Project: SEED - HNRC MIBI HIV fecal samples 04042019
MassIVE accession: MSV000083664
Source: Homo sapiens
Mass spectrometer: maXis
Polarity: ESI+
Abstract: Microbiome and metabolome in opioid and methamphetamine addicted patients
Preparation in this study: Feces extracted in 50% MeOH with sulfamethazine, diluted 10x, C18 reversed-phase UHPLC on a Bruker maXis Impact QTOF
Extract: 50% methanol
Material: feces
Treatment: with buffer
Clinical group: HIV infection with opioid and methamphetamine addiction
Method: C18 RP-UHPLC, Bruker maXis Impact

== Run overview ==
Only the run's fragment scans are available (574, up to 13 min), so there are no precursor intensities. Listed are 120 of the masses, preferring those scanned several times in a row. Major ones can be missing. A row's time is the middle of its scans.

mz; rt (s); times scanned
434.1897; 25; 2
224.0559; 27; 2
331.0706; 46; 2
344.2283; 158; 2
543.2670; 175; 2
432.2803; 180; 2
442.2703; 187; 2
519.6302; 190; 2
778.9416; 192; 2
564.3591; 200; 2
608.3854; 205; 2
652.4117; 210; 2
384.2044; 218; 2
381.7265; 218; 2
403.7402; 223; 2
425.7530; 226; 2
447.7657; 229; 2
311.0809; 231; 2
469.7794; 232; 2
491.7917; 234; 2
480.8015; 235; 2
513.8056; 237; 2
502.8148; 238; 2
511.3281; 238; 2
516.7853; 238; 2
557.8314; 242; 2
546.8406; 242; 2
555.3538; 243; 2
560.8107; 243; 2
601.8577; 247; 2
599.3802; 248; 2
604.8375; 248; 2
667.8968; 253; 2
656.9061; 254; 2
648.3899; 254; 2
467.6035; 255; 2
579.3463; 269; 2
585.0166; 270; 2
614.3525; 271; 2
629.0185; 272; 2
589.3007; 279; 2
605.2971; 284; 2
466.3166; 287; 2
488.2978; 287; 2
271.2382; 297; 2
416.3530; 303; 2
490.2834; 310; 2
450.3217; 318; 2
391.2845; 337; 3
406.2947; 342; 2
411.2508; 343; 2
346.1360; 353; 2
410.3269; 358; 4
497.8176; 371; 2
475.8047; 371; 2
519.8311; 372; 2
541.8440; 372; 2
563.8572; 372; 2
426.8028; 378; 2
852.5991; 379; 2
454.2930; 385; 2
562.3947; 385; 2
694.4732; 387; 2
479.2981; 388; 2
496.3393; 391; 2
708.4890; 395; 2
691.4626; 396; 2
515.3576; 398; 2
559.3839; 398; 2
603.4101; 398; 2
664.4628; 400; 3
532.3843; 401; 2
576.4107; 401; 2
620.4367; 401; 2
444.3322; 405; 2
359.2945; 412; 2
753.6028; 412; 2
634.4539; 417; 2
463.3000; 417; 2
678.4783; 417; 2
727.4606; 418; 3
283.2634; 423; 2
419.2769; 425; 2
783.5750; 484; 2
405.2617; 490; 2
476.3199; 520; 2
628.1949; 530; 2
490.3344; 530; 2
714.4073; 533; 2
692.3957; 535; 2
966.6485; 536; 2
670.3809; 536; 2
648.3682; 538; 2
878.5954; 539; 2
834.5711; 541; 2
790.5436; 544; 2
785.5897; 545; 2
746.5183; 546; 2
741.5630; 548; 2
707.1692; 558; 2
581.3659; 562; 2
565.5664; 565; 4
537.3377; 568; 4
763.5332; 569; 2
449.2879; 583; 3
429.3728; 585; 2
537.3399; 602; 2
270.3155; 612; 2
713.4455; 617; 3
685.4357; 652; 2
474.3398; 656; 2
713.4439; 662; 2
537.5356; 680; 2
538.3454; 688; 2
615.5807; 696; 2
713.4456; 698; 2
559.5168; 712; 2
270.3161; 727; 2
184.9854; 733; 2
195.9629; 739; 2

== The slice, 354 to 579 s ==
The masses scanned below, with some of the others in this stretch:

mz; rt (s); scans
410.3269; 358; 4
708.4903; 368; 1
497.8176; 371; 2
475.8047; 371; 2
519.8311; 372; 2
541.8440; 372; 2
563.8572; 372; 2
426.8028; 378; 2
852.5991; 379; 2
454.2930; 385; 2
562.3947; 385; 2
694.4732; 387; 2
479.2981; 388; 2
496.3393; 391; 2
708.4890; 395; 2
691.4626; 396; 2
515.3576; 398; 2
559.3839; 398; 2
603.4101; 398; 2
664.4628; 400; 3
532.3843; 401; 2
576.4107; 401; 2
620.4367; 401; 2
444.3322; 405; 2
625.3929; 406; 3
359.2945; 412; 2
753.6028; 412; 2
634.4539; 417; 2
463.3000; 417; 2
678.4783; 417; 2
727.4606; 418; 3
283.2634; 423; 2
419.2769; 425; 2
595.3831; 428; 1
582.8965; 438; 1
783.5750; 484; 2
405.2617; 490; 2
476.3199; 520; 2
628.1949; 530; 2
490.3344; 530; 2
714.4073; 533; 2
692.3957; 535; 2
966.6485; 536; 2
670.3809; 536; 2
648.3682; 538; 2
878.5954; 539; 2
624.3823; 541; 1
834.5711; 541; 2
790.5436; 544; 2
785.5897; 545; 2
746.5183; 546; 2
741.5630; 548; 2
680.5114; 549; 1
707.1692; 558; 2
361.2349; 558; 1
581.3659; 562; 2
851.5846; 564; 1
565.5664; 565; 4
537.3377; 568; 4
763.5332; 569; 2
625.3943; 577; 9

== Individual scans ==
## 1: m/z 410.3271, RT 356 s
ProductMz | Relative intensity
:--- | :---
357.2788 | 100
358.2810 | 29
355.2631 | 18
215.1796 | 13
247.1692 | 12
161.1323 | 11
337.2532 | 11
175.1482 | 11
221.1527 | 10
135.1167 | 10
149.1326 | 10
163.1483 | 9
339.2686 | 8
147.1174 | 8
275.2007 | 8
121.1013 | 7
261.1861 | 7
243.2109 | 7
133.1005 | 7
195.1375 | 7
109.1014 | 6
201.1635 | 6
[M+NH4]+ of C24H40O4; probably ChenoDeoxyCholic acid, CC(CCC(=O)O)C1CCC2C3C(O)CC4CC(O)CCC4(C)C3CCC12C or a near isomer. Likely class: Steroids and steroid derivatives.
Assigned peaks: 357.2788 C24H37O2+; 339.2686 C24H35O+; 215.1796 C16H23+; 201.1635 C15H21+; 195.1375 C12H19O2+; 175.1482 C13H19+; 163.1483 C12H19+; 161.1323 C12H17+; 149.1326 C11H17+; 147.1174 C11H15+; 135.1167 C10H15+; 121.1013 C9H13+; 109.1014 C8H13+

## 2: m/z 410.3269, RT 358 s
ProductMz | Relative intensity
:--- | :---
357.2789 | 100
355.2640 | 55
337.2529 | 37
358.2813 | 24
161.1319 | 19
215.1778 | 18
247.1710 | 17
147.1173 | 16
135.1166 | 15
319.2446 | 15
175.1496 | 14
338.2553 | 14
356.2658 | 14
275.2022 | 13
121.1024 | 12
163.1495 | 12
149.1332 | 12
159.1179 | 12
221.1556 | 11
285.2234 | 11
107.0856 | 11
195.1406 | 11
The ion is C24H44NO4+. A better scan would help confirm this.

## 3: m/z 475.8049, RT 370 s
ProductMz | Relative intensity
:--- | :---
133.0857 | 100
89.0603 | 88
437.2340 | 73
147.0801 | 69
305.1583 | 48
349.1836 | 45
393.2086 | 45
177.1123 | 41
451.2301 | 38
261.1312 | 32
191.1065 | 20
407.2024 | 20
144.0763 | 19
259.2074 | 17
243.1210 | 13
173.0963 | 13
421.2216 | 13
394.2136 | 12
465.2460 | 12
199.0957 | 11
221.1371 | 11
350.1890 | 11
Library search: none. No confident formula. By mass alone: 89.0603 C4H9O2+. Often a marker: 89.0603 (polyethylene glycol unit); isomers are possible.

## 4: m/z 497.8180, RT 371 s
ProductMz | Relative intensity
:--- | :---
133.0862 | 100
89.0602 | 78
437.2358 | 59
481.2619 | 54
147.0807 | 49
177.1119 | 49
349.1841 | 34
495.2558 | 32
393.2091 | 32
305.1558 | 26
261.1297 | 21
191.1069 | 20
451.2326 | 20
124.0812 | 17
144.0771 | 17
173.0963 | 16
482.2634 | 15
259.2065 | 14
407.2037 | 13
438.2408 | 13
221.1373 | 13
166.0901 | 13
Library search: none. No confident formula. By mass alone: 144.0771 C5H10N3O2+, 89.0602 C4H9O2+. Often a marker: 89.0602 (polyethylene glycol unit); isomers are possible.

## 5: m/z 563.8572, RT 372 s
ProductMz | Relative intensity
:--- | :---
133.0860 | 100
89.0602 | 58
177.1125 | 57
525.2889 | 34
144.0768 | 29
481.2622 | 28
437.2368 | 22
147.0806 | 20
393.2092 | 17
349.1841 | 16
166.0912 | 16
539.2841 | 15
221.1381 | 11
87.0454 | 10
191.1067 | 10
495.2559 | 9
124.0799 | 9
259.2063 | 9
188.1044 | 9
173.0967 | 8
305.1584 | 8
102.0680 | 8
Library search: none. No confident formula. By mass alone: 144.0768 C5H10N3O2+, 89.0602 C4H9O2+. Often a marker: 89.0602 (polyethylene glycol unit); isomers are possible.

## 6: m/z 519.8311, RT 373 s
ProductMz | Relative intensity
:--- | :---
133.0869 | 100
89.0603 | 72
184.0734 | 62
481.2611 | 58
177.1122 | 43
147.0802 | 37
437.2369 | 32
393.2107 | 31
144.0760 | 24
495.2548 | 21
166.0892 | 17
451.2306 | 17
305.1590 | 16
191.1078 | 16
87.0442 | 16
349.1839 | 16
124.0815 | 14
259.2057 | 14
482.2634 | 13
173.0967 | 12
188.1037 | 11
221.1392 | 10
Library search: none. No confident formula. By mass alone: 89.0603 C4H9O2+, 87.0442 C4H7O2+. Often a marker: 89.0603 (polyethylene glycol unit); isomers are possible.

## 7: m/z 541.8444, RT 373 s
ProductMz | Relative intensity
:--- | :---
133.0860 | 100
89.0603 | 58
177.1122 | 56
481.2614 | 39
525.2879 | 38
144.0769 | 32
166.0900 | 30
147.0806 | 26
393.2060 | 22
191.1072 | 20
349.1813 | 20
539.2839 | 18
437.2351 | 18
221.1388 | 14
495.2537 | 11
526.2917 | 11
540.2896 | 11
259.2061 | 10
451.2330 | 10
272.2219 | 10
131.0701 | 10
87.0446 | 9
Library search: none. No confident formula. By mass alone: 144.0769 C5H10N3O2+, 131.0701 C6H11O3+, 89.0603 C4H9O2+, 87.0446 C4H7O2+. Often a marker: 89.0603 (polyethylene glycol unit); isomers are possible.

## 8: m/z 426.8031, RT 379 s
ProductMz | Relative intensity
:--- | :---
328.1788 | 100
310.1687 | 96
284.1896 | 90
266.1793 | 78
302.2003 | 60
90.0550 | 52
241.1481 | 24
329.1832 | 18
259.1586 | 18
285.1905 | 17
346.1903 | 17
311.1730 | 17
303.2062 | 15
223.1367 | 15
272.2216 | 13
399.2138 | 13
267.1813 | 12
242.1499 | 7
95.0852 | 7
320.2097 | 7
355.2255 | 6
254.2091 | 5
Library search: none. No confident formula. By mass alone: 95.0852 C7H11+, 90.0550 C3H8NO2+.

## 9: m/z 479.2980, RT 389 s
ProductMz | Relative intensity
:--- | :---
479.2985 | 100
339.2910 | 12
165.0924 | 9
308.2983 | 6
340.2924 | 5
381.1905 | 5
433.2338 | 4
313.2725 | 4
Tentative composition C25H44NaO7+. Another ion of the same compound would help confirm this.

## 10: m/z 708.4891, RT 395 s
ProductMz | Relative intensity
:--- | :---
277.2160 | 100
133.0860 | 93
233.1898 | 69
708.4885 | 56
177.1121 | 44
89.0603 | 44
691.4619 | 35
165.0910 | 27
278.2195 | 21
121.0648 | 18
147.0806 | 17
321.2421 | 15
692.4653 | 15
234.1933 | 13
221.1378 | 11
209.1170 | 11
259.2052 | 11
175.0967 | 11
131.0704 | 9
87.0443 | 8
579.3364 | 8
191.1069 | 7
Likely formula C36H66O12 ([M+NH4]+, ion C36H70NO12+).
Ranked candidates for C36H66O12 [M+NH4]+: Octoxynol-11, CC(C)(C)CC(C)(C)c1ccc(OCCOCCOCCOCCOCCOCCOCCOCCOCCOCCOCCO)cc1 44%; CCCCCCCCc1ccc(OCCOCCOCCOCCOCCOCCOCCOCCOCCOCCOCCO)cc1 20%; none of these 36%
Assigned peaks: 708.4885 precursor; 691.4619 C36H67O12+; 579.3364 C28H51O12+; 321.2421 C20H33O3+; 277.2160 C18H29O2+; 259.2052 C18H27O+; 233.1898 C16H25O+; 221.1378 C10H21O5+; 209.1170 C12H17O3+; 191.1069 C12H15O2+; 175.0967 C8H15O4+; 165.0910 C10H13O2+; 147.0806 C10H11O+; 131.0704 C6H11O3+; 121.0648 C8H9O+; 89.0603 C4H9O2+; 87.0443 C4H7O2+

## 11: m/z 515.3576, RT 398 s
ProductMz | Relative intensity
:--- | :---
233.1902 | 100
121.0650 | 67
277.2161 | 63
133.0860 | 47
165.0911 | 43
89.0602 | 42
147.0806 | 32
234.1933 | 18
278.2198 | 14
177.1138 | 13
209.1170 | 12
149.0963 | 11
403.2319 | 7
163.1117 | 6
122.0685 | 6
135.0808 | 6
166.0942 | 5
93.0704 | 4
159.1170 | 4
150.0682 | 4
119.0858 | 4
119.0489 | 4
[M+H]+ of C28H50O8; best candidate, uncertain: CC(C)(C)CC(C)(C)c1ccc(OCCOCCOCCOCCOCCOCCOCCO)cc1. Likely class: Benzene and substituted derivatives.
Ranked candidates for C28H50O8 [M+H]+: CC(C)(C)CC(C)(C)c1ccc(OCCOCCOCCOCCOCCOCCOCCO)cc1 65%; CCCCCCCCc1ccc(OCCOCCOCCOCCOCCOCCOCCO)cc1 3%; none of these 32%
Assigned peaks: 403.2319 C20H35O8+; 277.2161 C18H29O2+; 233.1902 C16H25O+; 209.1170 C12H17O3+; 165.0911 C10H13O2+; 163.1117 C11H15O+; 159.1170 C12H15+; 149.0963 C10H13O+; 147.0806 C10H11O+; 135.0808 C9H11O+; 121.0650 C8H9O+; 93.0704 C7H9+

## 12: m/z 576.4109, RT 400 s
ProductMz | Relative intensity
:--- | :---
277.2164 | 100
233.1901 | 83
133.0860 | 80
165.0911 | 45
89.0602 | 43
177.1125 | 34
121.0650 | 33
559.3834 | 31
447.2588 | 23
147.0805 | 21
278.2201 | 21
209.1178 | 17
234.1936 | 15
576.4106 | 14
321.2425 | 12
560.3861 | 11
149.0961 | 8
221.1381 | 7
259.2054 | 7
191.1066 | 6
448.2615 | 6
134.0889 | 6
[M+NH4]+ of C30H54O9; best candidate, uncertain: Anapoe-X-114, CC(C)(C)CC(C)(C)c1ccc(OCCOCCOCCOCCOCCOCCOCCOCCO)cc1. Likely class: Benzene and substituted derivatives.
Ranked candidates for C30H54O9 [M+NH4]+: Anapoe-X-114, CC(C)(C)CC(C)(C)c1ccc(OCCOCCOCCOCCOCCOCCOCCOCCO)cc1 59%; none of these 41%
Assigned peaks: 576.4106 precursor; 559.3834 C30H55O9+; 447.2588 C22H39O9+; 277.2164 C18H29O2+; 259.2054 C18H27O+; 233.1901 C16H25O+; 221.1381 C10H21O5+; 209.1178 C12H17O3+; 191.1066 C12H15O2+; 165.0911 C10H13O2+; 149.0961 C10H13O+; 147.0805 C10H11O+; 121.0650 C8H9O+; 89.0602 C4H9O2+

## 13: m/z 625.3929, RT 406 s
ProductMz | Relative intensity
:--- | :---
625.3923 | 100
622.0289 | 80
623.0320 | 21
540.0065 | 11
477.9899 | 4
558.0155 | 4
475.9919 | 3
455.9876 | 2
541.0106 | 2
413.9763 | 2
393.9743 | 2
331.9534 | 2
The ion is C32H58NaO10+. Another ion of the same compound would help confirm this. Much of the strong signal is not assigned to this ion.

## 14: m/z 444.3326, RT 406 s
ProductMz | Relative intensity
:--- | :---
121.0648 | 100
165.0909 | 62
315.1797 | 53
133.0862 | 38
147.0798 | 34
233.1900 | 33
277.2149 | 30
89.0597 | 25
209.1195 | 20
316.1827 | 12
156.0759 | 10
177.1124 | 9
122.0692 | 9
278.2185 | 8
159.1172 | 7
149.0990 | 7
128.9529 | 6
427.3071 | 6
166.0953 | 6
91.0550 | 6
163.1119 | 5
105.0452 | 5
[M+NH4]+ of C24H42O6; best candidate, uncertain: CC(C)(C)CC(C)(C)c1ccc(OCCOCCOCCOCCOCCO)cc1.
Ranked candidates for C24H42O6 [M+NH4]+: CC(C)(C)CC(C)(C)c1ccc(OCCOCCOCCOCCOCCO)cc1 68%; CCCCCC(C)(C)c1ccc(OCCOCCOCCOCCOCCO)cc1 4%; none of these 28%
Assigned peaks: 427.3071 C24H43O6+; 315.1797 C16H27O6+; 233.1900 C16H25O+; 209.1195 C15H15N+•; 165.0909 C10H13O2+; 163.1119 C11H15O+; 159.1172 C12H15+; 147.0798 C10H11O+; 121.0648 C8H9O+; 91.0550 C7H7+

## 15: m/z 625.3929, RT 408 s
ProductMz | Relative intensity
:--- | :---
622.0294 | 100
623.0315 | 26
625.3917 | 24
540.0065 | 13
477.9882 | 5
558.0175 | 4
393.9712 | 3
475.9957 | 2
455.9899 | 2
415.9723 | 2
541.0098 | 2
The ion is C32H58NaO10+. Another ion of the same compound would help confirm this. Much of the strong signal is not assigned to this ion.

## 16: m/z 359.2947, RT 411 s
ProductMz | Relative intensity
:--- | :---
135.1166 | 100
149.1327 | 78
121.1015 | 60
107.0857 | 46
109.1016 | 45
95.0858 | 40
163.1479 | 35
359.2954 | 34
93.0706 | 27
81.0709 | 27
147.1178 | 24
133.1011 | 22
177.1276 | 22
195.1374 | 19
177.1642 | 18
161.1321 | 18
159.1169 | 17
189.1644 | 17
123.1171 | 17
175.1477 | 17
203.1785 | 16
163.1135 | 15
[M+H-H2O]+ of C24H40O3; best candidate, uncertain: Lithocholic acid, CC(CCC(=O)O)C1CCC2C3CCC4CC(O)CCC4(C)C3CCC12C. Likely class: Steroids and steroid derivatives.
Ranked candidates for C24H40O3 [M+H-H2O]+: Lithocholic acid, CC(CCC(=O)O)C1CCC2C3CCC4CC(O)CCC4(C)C3CCC12C 60%; CC(CCC(=O)O)C1CCC2C3CCC4CCCC(O)C4(C)C3CCC12C 4%; 7alpha-Hydroxy-5beta-cholan-24-oic Acid, CC(CCC(=O)O)C1CCC2C3C(O)CC4CCCCC4(C)C3CCC12C 3%; none of these 33%
Assigned peaks: 359.2954 precursor; 195.1374 C12H19O2+; 189.1644 C14H21+; 177.1642 C13H21+; 177.1276 C12H17O+; 175.1477 C13H19+; 163.1479 C12H19+; 161.1321 C12H17+; 159.1169 C12H15+; 149.1327 C11H17+; 147.1178 C11H15+; 135.1166 C10H15+; 123.1171 C9H15+; 121.1015 C9H13+; 109.1016 C8H13+; 107.0857 C8H11+; 95.0858 C7H11+; 93.0706 C7H9+; 81.0709 C6H9+

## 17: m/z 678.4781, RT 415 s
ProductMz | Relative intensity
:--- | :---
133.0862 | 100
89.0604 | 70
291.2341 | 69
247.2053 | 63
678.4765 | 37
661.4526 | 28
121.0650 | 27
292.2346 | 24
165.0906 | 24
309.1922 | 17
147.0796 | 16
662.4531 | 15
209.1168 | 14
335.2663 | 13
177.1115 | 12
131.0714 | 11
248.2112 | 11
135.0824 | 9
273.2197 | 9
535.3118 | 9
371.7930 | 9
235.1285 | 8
Tentatively CCCCCCCCCc1ccc(OCCOCCOCCOCCOCCOCCOCCOCCOCCOCCO)cc1 or a related isomer (C35H64O11, [M+NH4]+).
Ranked candidates for C35H64O11 [M+NH4]+: CCCCCCCCCc1ccc(OCCOCCOCCOCCOCCOCCOCCOCCOCCOCCO)cc1 27%; CCCCCCC(C)(C)c1ccc(OCCOCCOCCOCCOCCOCCOCCOCCOCCOCCO)cc1 16%; CC(C)CC(C)CC(C)c1ccc(OCCOCCOCCOCCOCCOCCOCCOCCOCCOCCO)cc1 4%; none of these 53%
Assigned peaks: 678.4765 precursor; 661.4526 C35H65O11+; 535.3118 C26H47O11+; 309.1922 C14H29O7+; 247.2053 C17H27O+; 209.1168 C12H17O3+; 165.0906 C10H13O2+; 131.0714 C6H11O3+; 121.0650 C8H9O+; 89.0604 C4H9O2+

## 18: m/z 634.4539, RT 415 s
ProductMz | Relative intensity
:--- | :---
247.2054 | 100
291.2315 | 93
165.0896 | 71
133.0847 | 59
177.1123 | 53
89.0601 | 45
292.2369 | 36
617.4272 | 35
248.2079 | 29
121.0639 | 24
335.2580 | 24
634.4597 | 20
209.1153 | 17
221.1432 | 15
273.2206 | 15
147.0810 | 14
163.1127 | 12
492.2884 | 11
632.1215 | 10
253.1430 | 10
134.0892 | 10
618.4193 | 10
[M+NH4]+ of C33H60O10; best candidate, uncertain: Nonoxynol-9, CCCCCCCCCc1ccc(OCCOCCOCCOCCOCCOCCOCCOCCOCCO)cc1. Likely class: Phenol ethers.
Ranked candidates for C33H60O10 [M+NH4]+: Nonoxynol-9, CCCCCCCCCc1ccc(OCCOCCOCCOCCOCCOCCOCCOCCOCCO)cc1 53%; CCC(C)CCC(CC)c1ccc(OCCOCCOCCOCCOCCOCCOCCOCCOCCO)cc1 7%; CCC(C)CC(C)(CC)c1ccc(OCCOCCOCCOCCOCCOCCOCCOCCOCCO)cc1 6%; CCCCCCC(C)(C)c1ccc(OCCOCCOCCOCCOCCOCCOCCOCCOCCO)cc1 5%; none of these 29%
Assigned peaks: 634.4597 precursor; 617.4272 C33H61O10+; 335.2580 C21H35O3+; 291.2315 C19H31O2+; 253.1430 C14H21O4+; 247.2054 C17H27O+; 163.1127 C11H15O+; 147.0810 C10H11O+; 89.0601 C4H9O2+

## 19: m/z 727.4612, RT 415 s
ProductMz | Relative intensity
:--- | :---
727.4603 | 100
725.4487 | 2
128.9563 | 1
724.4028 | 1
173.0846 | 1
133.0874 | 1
Tentative composition C37H68NaO12+. Another ion of the same compound would help confirm this.

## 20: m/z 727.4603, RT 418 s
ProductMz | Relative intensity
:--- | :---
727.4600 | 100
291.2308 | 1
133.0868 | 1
[M+Na]+ of C37H68O12; best candidate, uncertain: CCCCCCCCCc1ccc(OCCOCCOCCOCCOCCOCCOCCOCCOCCOCCOCCO)cc1. Another ion of the same compound would help confirm this.
Assigned peaks: 727.4600 precursor; 291.2308 C17H32NaO2+

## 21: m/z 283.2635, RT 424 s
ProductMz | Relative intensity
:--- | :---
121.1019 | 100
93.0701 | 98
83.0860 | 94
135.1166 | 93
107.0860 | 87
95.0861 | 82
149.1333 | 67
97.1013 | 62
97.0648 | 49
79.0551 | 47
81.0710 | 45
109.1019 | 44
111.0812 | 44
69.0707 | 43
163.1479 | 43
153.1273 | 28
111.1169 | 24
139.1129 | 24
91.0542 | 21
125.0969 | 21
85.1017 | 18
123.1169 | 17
Likely formula C18H34O2 ([M+H]+, ion C18H35O2+). Likely class: Fatty Acyls.
Assigned peaks: 153.1273 C10H17O+; 149.1333 C11H17+; 139.1129 C9H15O+; 135.1166 C10H15+; 125.0969 C8H13O+; 123.1169 C9H15+; 121.1019 C9H13+; 111.1169 C8H15+; 111.0812 C7H11O+; 109.1019 C8H13+; 107.0860 C8H11+; 97.1013 C7H13+; 97.0648 C6H9O+; 95.0861 C7H11+; 93.0701 C7H9+; 91.0542 C7H7+; 85.1017 C6H13+; 83.0860 C6H11+; 79.0551 C6H7+; 69.0707 C5H9+

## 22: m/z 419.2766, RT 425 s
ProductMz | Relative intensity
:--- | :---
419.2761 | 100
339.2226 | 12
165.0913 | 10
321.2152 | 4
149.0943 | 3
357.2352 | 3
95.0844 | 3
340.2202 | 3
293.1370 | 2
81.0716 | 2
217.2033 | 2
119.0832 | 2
Tentative composition C23H40NaO5+. A better scan would help confirm this.

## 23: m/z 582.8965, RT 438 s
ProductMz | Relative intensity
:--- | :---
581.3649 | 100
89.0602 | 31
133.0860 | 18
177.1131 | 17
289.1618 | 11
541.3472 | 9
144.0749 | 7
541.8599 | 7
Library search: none. No confident formula. By mass alone: 89.0602 C4H9O2+. Often a marker: 89.0602 (polyethylene glycol unit); isomers are possible.

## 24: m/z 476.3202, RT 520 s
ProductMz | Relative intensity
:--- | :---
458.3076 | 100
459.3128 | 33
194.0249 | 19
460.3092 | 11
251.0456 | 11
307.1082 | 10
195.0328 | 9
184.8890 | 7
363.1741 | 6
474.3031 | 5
Tentative composition C28H46NO3S+.
Assigned peaks: 458.3076 C28H44NO2S+

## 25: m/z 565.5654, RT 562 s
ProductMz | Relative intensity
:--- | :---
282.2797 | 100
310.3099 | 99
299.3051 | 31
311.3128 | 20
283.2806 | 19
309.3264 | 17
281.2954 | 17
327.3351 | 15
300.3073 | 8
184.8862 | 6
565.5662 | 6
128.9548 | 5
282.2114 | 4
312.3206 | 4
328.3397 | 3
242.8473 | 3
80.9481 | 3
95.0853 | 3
[M+H]+ of C36H72N2O2; probably N-[2-(hexadecanoylamino)ethyl]octadecanamide, CCCCCCCCCCCCCCCCCC(=O)NCCNC(=O)CCCCCCCCCCCCCCC or a near isomer. Likely class: Fatty Acyls.
Assigned peaks: 565.5662 precursor; 310.3099 C20H40NO+; 309.3264 C20H41N2+; 299.3051 C18H39N2O+; 282.2797 C18H36NO+; 281.2954 C18H37N2+

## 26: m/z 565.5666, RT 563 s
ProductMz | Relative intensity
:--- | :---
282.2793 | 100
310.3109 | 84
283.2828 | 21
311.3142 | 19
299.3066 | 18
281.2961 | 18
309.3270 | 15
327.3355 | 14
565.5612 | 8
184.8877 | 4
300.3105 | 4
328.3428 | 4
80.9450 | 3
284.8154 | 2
[M+H]+ of C36H72N2O2; probably N-[2-(hexadecanoylamino)ethyl]octadecanamide, CCCCCCCCCCCCCCCCCC(=O)NCCNC(=O)CCCCCCCCCCCCCCC or a near isomer.
Assigned peaks: 565.5612 precursor; 310.3109 C20H40NO+; 309.3270 C20H41N2+; 299.3066 C18H39N2O+; 282.2793 C18H36NO+; 281.2961 C18H37N2+

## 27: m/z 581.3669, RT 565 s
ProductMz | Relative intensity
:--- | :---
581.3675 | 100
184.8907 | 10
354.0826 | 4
The ion is C30H54NaO9+. Another ion of the same compound would help confirm this.

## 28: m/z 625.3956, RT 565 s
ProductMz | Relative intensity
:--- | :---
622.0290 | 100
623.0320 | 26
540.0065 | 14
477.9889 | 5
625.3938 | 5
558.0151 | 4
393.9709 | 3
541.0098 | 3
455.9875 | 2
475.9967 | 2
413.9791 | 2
Tentative composition C34H57O10+. The call may need more than this one scan. Much of the strong signal is not assigned to this ion.

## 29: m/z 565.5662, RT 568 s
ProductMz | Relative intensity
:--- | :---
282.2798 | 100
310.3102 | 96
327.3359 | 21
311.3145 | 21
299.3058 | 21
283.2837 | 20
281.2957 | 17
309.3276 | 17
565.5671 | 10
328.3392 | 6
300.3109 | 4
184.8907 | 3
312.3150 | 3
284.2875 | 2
[M+H]+ of C36H72N2O2; probably N-[2-(hexadecanoylamino)ethyl]octadecanamide, CCCCCCCCCCCCCCCCCC(=O)NCCNC(=O)CCCCCCCCCCCCCCC or a near isomer. Likely class: Fatty Acyls.
Assigned peaks: 565.5671 precursor; 310.3102 C20H40NO+; 309.3276 C20H41N2+; 299.3058 C18H39N2O+; 282.2798 C18H36NO+; 281.2957 C18H37N2+

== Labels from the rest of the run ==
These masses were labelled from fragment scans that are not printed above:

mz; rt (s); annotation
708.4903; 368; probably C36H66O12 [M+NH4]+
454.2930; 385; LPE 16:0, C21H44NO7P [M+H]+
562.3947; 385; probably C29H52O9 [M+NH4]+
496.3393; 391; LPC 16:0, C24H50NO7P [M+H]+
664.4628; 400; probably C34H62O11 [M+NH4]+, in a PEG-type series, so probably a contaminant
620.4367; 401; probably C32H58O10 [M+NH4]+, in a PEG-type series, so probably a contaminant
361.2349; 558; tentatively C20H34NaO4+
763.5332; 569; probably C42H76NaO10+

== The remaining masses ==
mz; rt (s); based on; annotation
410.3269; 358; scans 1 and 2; likely ChenoDeoxyCholic acid or an isomer, C24H40O4 [M+NH4]+
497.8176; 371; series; likely a PEG-type polymer or detergent, one of a series 44.026 Da apart in neutral mass
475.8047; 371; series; likely a PEG-type polymer or detergent, one of a series 44.026 Da apart in neutral mass
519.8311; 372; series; likely a PEG-type polymer or detergent, one of a series 44.026 Da apart in neutral mass
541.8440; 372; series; likely a PEG-type polymer or detergent, one of a series 44.026 Da apart in neutral mass
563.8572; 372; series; likely a PEG-type polymer or detergent, one of a series 44.026 Da apart in neutral mass
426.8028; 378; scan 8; unlabelled
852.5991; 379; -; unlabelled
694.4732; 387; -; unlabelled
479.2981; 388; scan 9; tentatively C25H44NaO7+
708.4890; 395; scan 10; probably C36H66O12 [M+NH4]+, in a PEG-type series, so probably a contaminant
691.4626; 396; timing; probably [M+H]+ of the molecule that gives 708.4890 (C36H66O12), in a PEG-type series, so probably a contaminant
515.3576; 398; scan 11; tentatively CC(C)(C)CC(C)(C)c1ccc(OCCOCCOCCOCCOCCOCCOCCO)cc1, C28H50O8 [M+H]+, usually a lab contaminant
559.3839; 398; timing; probably [M+H]+ of the molecule that gives 576.4107 (tentatively Anapoe-X-114), usually a lab contaminant
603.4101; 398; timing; probably [M+H]+ of the molecule that gives 620.4367 (C32H58O10), in a PEG-type series, so probably a contaminant
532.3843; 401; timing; probably [M+NH4]+ of the molecule that gives 515.3576 (C28H50O8), usually a lab contaminant
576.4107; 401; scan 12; tentatively Anapoe-X-114, C30H54O9 [M+NH4]+, usually a lab contaminant
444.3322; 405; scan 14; tentatively CC(C)(C)CC(C)(C)c1ccc(OCCOCCOCCOCCOCCO)cc1, C24H42O6 [M+NH4]+, usually a lab contaminant
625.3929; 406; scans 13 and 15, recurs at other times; probably C32H58NaO10+ (the spectrum may be mixed) (perhaps background, or a peak's tail)
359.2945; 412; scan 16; tentatively Lithocholic acid, C24H40O3 [M+H-H2O]+
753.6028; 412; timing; probably [2M+H]+ of the molecule that gives 359.2945 (tentatively Lithocholic acid)
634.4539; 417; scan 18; tentatively Nonoxynol-9, C33H60O10 [M+NH4]+, usually a lab contaminant
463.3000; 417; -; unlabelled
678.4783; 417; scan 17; tentatively CCCCCCCCCc1ccc(OCCOCCOCCOCCOCCOCCOCCOCCOCCOCCO)cc1 or an isomer, C35H64O11 [M+NH4]+, usually a lab contaminant
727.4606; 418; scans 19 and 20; tentatively CCCCCCCCCc1ccc(OCCOCCOCCOCCOCCOCCOCCOCCOCCOCCOCCO)cc1, C37H68O12 [M+Na]+, usually a lab contaminant
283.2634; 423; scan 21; probably C18H34O2 [M+H]+
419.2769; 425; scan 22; tentatively C23H40NaO5+
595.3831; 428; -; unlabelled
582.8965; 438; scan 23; unlabelled
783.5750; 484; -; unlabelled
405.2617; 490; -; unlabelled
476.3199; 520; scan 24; tentatively C28H46NO3S+
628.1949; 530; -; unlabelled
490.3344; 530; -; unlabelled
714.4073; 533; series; likely a PEG-type polymer or detergent, one of a series 44.026 Da apart in neutral mass
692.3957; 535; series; likely a PEG-type polymer or detergent, one of a series 44.026 Da apart in neutral mass
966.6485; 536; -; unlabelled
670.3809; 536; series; likely a PEG-type polymer or detergent, one of a series 44.026 Da apart in neutral mass
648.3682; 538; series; likely a PEG-type polymer or detergent, one of a series 44.026 Da apart in neutral mass
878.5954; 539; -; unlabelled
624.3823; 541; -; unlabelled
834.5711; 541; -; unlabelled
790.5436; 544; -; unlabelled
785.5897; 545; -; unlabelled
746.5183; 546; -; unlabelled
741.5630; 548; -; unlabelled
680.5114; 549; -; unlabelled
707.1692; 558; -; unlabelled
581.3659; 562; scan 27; probably C30H54NaO9+
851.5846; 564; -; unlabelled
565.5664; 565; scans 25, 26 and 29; likely N-[2-(hexadecanoylamino)ethyl]octadecanamide or an isomer, C36H72N2O2 [M+H]+, usually a lab contaminant
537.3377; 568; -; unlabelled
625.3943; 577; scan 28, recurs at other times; tentatively C34H57O10+ (the spectrum may be mixed) (perhaps background, or a peak's tail)

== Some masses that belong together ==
- At 395 s, 2 masses probably come from one molecule, C36H66O12, in a PEG-type series, so probably a contaminant: 708.4890 [M+NH4]+ and 691.4626 [M+H]+.
- At 398 s, 2 masses probably come from one molecule, tentatively CC(C)(C)CC(C)(C)c1ccc(OCCOCCOCCOCCOCCOCCOCCO)cc1 (C28H50O8), usually a lab contaminant: 515.3576 [M+H]+ and 532.3843 [M+NH4]+.
- At 401 s, 2 masses probably come from one molecule, tentatively Anapoe-X-114 (C30H54O9), usually a lab contaminant: 576.4107 [M+NH4]+ and 559.3839 [M+H]+.
- At 401 s, 2 masses probably come from one molecule, C32H58O10, in a PEG-type series, so probably a contaminant: 620.4367 [M+NH4]+ and 603.4101 [M+H]+.
- At 412 s, 2 masses probably come from one molecule, tentatively Lithocholic acid (C24H40O3): 359.2945 [M+H-H2O]+ and 753.6028 [2M+H]+.